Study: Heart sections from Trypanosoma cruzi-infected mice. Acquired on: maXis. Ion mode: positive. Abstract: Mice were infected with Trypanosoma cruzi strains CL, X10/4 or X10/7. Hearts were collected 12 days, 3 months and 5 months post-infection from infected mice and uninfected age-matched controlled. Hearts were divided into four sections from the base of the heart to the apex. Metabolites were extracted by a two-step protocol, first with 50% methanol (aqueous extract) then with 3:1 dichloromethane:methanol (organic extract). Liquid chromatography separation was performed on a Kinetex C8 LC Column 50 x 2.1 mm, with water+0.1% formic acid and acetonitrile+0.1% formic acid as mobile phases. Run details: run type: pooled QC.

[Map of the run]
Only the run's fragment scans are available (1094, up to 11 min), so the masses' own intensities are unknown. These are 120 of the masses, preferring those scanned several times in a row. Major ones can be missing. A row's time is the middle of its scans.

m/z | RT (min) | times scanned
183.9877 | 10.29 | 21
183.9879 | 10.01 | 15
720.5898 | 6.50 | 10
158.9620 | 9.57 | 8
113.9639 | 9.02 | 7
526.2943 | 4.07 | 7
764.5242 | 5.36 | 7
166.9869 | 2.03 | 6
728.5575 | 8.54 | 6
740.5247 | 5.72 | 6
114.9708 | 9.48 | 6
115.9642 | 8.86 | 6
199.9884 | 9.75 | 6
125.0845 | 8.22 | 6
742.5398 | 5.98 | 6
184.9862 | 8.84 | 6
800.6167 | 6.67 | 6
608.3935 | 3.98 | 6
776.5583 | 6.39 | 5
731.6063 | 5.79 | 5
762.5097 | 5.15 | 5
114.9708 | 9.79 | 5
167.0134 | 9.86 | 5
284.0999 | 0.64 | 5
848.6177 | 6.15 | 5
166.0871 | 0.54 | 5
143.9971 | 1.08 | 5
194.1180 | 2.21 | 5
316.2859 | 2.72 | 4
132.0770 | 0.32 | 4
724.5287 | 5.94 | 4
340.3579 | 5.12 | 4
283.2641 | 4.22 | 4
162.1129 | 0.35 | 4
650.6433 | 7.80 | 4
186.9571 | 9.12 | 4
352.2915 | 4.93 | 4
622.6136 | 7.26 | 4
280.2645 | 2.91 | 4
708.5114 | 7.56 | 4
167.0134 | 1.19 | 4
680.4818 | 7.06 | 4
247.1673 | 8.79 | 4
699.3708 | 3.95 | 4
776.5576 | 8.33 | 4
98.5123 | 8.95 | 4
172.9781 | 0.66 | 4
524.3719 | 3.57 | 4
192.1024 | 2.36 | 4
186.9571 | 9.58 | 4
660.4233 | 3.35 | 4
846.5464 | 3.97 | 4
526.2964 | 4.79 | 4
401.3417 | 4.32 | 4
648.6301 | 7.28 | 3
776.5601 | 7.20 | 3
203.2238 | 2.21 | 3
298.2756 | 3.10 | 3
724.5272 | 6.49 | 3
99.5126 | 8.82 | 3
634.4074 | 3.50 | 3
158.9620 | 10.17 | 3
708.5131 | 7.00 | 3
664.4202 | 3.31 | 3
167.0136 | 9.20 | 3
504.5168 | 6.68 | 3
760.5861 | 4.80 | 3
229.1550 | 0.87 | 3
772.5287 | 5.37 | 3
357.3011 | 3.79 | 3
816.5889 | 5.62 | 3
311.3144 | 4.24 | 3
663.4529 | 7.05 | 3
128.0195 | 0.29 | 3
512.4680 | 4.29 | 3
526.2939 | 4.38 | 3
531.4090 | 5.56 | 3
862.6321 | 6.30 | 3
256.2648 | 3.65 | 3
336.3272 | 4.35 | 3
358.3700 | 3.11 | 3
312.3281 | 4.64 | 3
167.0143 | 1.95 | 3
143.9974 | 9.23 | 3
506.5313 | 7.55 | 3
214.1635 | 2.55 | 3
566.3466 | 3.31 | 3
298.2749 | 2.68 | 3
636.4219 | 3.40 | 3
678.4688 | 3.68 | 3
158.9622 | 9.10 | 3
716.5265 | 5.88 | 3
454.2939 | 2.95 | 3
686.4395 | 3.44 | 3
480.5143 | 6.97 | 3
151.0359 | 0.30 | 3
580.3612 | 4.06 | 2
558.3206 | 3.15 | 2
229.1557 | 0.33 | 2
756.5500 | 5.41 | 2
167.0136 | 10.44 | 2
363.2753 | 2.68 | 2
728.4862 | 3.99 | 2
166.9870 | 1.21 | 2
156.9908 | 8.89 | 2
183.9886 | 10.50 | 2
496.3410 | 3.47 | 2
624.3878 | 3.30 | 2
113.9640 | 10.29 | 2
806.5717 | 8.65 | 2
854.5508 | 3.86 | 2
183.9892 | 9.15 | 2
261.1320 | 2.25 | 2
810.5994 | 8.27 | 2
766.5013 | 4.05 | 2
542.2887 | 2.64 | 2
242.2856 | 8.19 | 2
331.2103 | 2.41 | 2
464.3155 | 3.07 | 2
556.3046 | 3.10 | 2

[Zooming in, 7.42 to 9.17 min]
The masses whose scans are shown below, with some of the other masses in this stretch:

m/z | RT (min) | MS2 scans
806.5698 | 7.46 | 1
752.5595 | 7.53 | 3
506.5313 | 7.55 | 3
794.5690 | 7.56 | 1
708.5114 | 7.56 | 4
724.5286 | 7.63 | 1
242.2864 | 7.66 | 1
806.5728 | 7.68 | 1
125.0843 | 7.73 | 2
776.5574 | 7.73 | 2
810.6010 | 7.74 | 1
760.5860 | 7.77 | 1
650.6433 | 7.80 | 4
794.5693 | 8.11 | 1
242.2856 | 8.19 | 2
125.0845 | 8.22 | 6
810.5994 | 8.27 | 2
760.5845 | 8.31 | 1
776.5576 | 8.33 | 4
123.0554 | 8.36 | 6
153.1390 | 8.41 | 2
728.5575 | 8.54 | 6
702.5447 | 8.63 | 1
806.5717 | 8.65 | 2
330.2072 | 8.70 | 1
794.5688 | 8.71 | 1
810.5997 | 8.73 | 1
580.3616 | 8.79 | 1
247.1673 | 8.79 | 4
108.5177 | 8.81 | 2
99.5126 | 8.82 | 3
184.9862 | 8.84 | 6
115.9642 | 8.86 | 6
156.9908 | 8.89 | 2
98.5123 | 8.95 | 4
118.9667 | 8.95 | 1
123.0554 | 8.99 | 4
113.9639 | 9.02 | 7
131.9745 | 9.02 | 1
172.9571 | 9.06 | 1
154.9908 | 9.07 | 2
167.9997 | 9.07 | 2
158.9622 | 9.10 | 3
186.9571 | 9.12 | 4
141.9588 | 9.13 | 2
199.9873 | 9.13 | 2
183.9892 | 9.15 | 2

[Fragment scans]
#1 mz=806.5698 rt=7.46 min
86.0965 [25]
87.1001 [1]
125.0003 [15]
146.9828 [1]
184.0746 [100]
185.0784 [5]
Level 3: PC 38:6 | C46H80NO8P | [M+H]+.
Peak assignments: 86.0965: C5H12N+

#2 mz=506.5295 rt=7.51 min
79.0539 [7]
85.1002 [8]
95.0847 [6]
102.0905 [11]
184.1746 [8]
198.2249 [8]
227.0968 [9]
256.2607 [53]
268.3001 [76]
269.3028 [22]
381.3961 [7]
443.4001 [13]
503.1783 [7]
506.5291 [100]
C34H68NO+; most likely C34H67NO as [M+H]+. No structure assigned.
Peak assignments: 79.0539: C6H7+; 85.1002: C6H13+; 95.0847: C7H11+; 102.0905: C5H12NO+; 256.2607: C16H34NO+; 268.3001: C18H38N+; 506.5291: precursor
Structure candidates for C34H67NO [M+H]+, most likely first: N-[(Z)-octadec-9-enyl]hexadecanamide, CCCCCCCCC=CCCCCCCCCNC(=O)CCCCCCCCCCCCCCC: 0.45; other: 0.55

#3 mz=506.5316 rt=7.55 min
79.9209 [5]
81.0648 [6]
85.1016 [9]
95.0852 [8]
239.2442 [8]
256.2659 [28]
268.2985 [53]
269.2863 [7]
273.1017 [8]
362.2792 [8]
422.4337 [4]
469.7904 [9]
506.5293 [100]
C34H68NO+; most likely C34H67NO as [M+H]+. No structure assigned.
Peak assignments: 85.1016: C6H13+; 95.0852: C7H11+; 256.2659: C16H34NO+; 268.2985: C18H38N+; 269.2863: C18H37O+; 422.4337: C28H56NO+ (C6H12 lost); 506.5293: precursor

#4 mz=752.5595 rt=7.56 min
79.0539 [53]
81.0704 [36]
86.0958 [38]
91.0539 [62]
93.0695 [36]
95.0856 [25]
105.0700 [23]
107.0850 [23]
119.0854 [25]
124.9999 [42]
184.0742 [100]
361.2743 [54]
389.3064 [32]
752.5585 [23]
The ion is C43H79NO7P+. Class: Glycerophospholipids.
Peak assignments: 79.0539: C6H7+; 81.0704: C6H9+; 86.0958: C5H12N+; 91.0539: C7H7+; 93.0695: C7H9+; 95.0856: C7H11+; 105.0700: C8H9+; 107.0850: C8H11+; 119.0854: C9H11+; 361.2743: C23H37O3+; 389.3064: C25H41O3+; 752.5585: precursor

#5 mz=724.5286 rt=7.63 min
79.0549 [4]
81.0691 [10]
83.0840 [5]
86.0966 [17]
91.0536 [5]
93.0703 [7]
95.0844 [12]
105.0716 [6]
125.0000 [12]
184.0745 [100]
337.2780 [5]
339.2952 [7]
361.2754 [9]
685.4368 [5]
The ion is C41H75NO7P+. Class: Glycerophospholipids.
Peak assignments: 79.0549: C6H7+; 81.0691: C6H9+; 83.0840: C6H11+; 86.0966: C5H12N+; 91.0536: C7H7+; 93.0703: C7H9+; 95.0844: C7H11+; 361.2754: C23H37O3+

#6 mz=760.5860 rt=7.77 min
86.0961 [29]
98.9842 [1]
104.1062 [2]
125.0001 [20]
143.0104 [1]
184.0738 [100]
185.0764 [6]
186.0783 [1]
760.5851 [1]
Fragments are those of a phosphatidylcholine. Mass fits PC 34:1, C42H82NO8P, as [M+H]+.
Peak assignments: 86.0961: C5H12N+; 760.5851: precursor

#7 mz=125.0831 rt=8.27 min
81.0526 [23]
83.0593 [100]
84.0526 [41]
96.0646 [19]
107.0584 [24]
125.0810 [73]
Ion formula probably C5H9N4+. A better scan would help confirm this.

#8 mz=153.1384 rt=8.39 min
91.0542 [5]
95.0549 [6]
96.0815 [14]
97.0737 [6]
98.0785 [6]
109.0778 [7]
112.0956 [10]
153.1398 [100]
The ion is C9H17N2+.

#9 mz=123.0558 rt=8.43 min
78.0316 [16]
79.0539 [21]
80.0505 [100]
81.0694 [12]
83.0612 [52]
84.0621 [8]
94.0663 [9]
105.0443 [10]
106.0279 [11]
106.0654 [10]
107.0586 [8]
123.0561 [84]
[M+H]+ of C6H6N2O, probably Nicotinamide, NC(=O)c1cccnc1. Class: Pyridines and derivatives. A better scan would help confirm this.
Peak assignments: 80.0505: C5H6N+ (HNCO lost); 105.0443: C6H5N2+ (H2O lost); 106.0279: C6H4NO+ (NH3 lost); 123.0561: precursor
Structure candidates for C6H6N2O [M+H]+, most likely first: Nicotinamide, NC(=O)c1cccnc1: 0.84; other: 0.16

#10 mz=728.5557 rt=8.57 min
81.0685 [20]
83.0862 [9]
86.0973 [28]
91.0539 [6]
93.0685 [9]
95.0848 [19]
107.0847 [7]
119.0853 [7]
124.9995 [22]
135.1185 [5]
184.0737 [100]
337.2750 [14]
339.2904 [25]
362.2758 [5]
Ion formula probably C41H79NO7P+. Class: Glycerophospholipids.
Peak assignments: 81.0685: C6H9+; 83.0862: C6H11+; 86.0973: C5H12N+; 91.0539: C7H7+; 93.0685: C7H9+; 95.0848: C7H11+; 107.0847: C8H11+; 119.0853: C9H11+; 135.1185: C10H15+; 337.2750: C21H37O3+; 339.2904: C21H39O3+

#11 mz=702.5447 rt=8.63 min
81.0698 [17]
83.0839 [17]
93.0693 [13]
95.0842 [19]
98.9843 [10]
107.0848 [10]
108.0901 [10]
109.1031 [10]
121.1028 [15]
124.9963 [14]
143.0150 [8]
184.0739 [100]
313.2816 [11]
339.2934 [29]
Ion formula probably C39H77NO7P+. Class: Glycerophospholipids.
Peak assignments: 81.0698: C6H9+; 83.0839: C6H11+; 93.0693: C7H9+; 95.0842: C7H11+; 98.9843: H4O4P+; 107.0848: C8H11+; 121.1028: C9H13+

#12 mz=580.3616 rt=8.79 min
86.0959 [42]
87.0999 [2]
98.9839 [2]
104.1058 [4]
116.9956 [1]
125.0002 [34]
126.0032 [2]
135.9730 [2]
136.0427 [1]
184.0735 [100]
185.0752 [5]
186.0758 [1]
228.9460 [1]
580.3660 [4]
C28H55NO9P+; most likely C28H54NO9P as [M+H]+. No structure assigned. Class: Glycerophospholipids.
Peak assignments: 86.0959: C5H12N+; 104.1058: C5H14NO+; 580.3660: precursor

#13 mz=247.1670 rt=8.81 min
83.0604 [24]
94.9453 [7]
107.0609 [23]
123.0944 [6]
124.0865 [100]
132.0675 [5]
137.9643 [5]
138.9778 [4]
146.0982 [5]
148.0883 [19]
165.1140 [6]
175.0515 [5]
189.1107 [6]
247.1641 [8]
Ion formula probably C12H19N6+.
Peak assignments: 83.0604: C4H7N2+; 107.0609: C6H7N2+; 124.0865: C6H10N3+; 148.0883: C8H10N3+ (C4H9N3 lost); 165.1140: C8H13N4+ (C4H6N2 lost); 247.1641: precursor

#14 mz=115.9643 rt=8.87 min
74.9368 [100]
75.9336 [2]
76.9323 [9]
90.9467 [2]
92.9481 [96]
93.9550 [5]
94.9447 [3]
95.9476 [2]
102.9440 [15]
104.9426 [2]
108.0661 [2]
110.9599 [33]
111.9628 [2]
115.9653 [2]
Reads as inorganic or metal-containing ion.

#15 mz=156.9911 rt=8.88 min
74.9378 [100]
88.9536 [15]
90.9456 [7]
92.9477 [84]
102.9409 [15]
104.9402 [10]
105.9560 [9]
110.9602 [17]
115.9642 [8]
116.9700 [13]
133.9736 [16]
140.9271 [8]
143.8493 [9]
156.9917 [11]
Reads as inorganic or metal-containing ion.

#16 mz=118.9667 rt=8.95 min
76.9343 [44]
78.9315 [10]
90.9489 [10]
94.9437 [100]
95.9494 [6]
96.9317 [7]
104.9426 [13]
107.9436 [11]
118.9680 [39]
Reads as inorganic or metal-containing ion.

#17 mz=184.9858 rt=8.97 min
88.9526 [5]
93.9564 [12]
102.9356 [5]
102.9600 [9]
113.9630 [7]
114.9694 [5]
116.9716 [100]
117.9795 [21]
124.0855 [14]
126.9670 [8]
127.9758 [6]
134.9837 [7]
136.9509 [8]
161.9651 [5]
Reads as inorganic or metal-containing ion. A better scan would help confirm this.

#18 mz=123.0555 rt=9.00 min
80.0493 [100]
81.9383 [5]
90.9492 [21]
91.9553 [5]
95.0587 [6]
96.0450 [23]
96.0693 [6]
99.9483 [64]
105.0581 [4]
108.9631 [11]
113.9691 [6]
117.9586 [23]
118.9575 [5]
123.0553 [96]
C6H7N2O+; most likely C6H6N2O as [M+H]+. No structure assigned. Class: Pyridines and derivatives. A better scan would help confirm this.
Peak assignments: 80.0493: C5H6N+ (HNCO lost); 95.0587: C5H7N2+ (CO lost); 96.0450: C5H6NO+ (HCN lost); 123.0553: precursor

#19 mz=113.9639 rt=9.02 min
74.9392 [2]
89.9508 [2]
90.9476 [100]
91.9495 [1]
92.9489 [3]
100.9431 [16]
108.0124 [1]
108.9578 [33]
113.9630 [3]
Reads as iron adduct ion (FeC2H4NO+).

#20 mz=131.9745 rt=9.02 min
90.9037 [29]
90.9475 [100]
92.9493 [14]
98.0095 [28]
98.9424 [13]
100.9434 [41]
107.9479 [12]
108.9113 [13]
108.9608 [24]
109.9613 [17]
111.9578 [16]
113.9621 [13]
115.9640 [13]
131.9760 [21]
Reads as inorganic or metal-containing ion. A better scan would help confirm this.

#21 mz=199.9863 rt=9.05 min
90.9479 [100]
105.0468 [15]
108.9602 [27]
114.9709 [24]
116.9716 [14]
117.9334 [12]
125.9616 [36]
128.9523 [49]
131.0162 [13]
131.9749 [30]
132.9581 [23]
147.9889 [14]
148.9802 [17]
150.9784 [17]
Reads as inorganic or metal-containing ion. A better scan would help confirm this.

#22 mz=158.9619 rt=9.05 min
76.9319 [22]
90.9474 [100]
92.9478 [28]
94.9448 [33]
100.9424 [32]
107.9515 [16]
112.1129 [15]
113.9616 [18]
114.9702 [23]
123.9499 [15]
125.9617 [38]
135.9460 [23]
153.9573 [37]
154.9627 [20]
Reads as salt cluster ion. A better scan would help confirm this.

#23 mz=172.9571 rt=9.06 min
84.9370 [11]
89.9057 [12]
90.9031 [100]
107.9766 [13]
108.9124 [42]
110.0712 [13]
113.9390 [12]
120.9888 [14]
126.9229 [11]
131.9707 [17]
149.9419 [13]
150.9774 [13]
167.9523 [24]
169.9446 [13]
Reads as inorganic or metal-containing ion. A better scan would help confirm this.

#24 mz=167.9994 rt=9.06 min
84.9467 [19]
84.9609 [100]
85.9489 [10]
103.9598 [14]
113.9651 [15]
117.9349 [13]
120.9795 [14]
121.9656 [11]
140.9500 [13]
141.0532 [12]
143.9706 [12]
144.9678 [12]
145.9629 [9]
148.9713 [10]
Reads as inorganic or metal-containing ion. A better scan would help confirm this.

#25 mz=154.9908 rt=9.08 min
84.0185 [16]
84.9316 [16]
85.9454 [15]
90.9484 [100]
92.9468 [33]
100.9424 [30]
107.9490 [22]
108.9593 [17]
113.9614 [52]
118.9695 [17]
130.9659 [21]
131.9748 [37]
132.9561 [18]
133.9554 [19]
Reads as inorganic or metal-containing ion. A better scan would help confirm this.

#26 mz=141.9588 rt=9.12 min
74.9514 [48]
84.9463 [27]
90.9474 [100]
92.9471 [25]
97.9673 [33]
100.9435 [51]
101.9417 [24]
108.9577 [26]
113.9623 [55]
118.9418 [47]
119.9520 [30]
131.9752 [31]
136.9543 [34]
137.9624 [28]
Reads as inorganic or metal-containing ion. A better scan would help confirm this.

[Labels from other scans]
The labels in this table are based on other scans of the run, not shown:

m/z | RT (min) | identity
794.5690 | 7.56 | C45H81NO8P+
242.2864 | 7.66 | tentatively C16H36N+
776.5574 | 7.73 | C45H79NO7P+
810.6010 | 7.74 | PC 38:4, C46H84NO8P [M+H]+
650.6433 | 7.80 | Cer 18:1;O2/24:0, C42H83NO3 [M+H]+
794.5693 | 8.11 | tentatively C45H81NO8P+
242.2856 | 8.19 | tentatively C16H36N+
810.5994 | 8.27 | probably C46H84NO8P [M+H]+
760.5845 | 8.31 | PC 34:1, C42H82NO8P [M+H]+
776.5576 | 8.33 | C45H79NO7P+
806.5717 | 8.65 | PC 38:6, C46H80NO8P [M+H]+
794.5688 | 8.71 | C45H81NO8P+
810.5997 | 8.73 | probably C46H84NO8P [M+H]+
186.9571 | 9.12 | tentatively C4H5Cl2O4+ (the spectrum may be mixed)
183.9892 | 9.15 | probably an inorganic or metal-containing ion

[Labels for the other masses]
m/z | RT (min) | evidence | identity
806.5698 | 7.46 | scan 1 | PC 38:6, C46H80NO8P [M+H]+
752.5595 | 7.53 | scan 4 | C43H79NO7P+
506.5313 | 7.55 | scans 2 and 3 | probably C34H67NO [M+H]+
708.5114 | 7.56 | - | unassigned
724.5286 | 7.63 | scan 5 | C41H75NO7P+
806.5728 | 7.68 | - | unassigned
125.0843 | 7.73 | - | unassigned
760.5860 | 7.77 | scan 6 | PC 34:1, C42H82NO8P [M+H]+
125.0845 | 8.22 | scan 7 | tentatively C5H9N4+
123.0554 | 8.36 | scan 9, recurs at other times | likely Nicotinamide, C6H6N2O [M+H]+ (perhaps background, or a peak's tail)
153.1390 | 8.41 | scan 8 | probably C9H17N2+
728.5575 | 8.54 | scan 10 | tentatively C41H79NO7P+
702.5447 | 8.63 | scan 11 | tentatively C39H77NO7P+
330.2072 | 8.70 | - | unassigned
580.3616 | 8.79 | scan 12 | probably C28H54NO9P [M+H]+
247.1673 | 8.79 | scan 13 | tentatively C12H19N6+
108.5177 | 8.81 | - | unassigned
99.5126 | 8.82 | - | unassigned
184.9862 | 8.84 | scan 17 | probably an inorganic or metal-containing ion
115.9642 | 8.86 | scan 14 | probably an inorganic or metal-containing ion
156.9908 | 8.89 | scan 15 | probably an inorganic or metal-containing ion
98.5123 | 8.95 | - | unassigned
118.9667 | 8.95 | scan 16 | probably an inorganic or metal-containing ion
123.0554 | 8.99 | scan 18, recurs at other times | probably C6H6N2O [M+H]+ (perhaps background, or a peak's tail)
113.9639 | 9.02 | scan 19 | probably an iron adduct ion
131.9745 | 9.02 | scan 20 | probably an inorganic or metal-containing ion
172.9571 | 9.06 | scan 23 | probably an inorganic or metal-containing ion
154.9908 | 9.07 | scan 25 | probably an inorganic or metal-containing ion
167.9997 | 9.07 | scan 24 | probably an inorganic or metal-containing ion
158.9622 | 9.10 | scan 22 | probably a salt cluster ion
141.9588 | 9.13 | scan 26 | probably an inorganic or metal-containing ion
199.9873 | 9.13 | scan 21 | probably an inorganic or metal-containing ion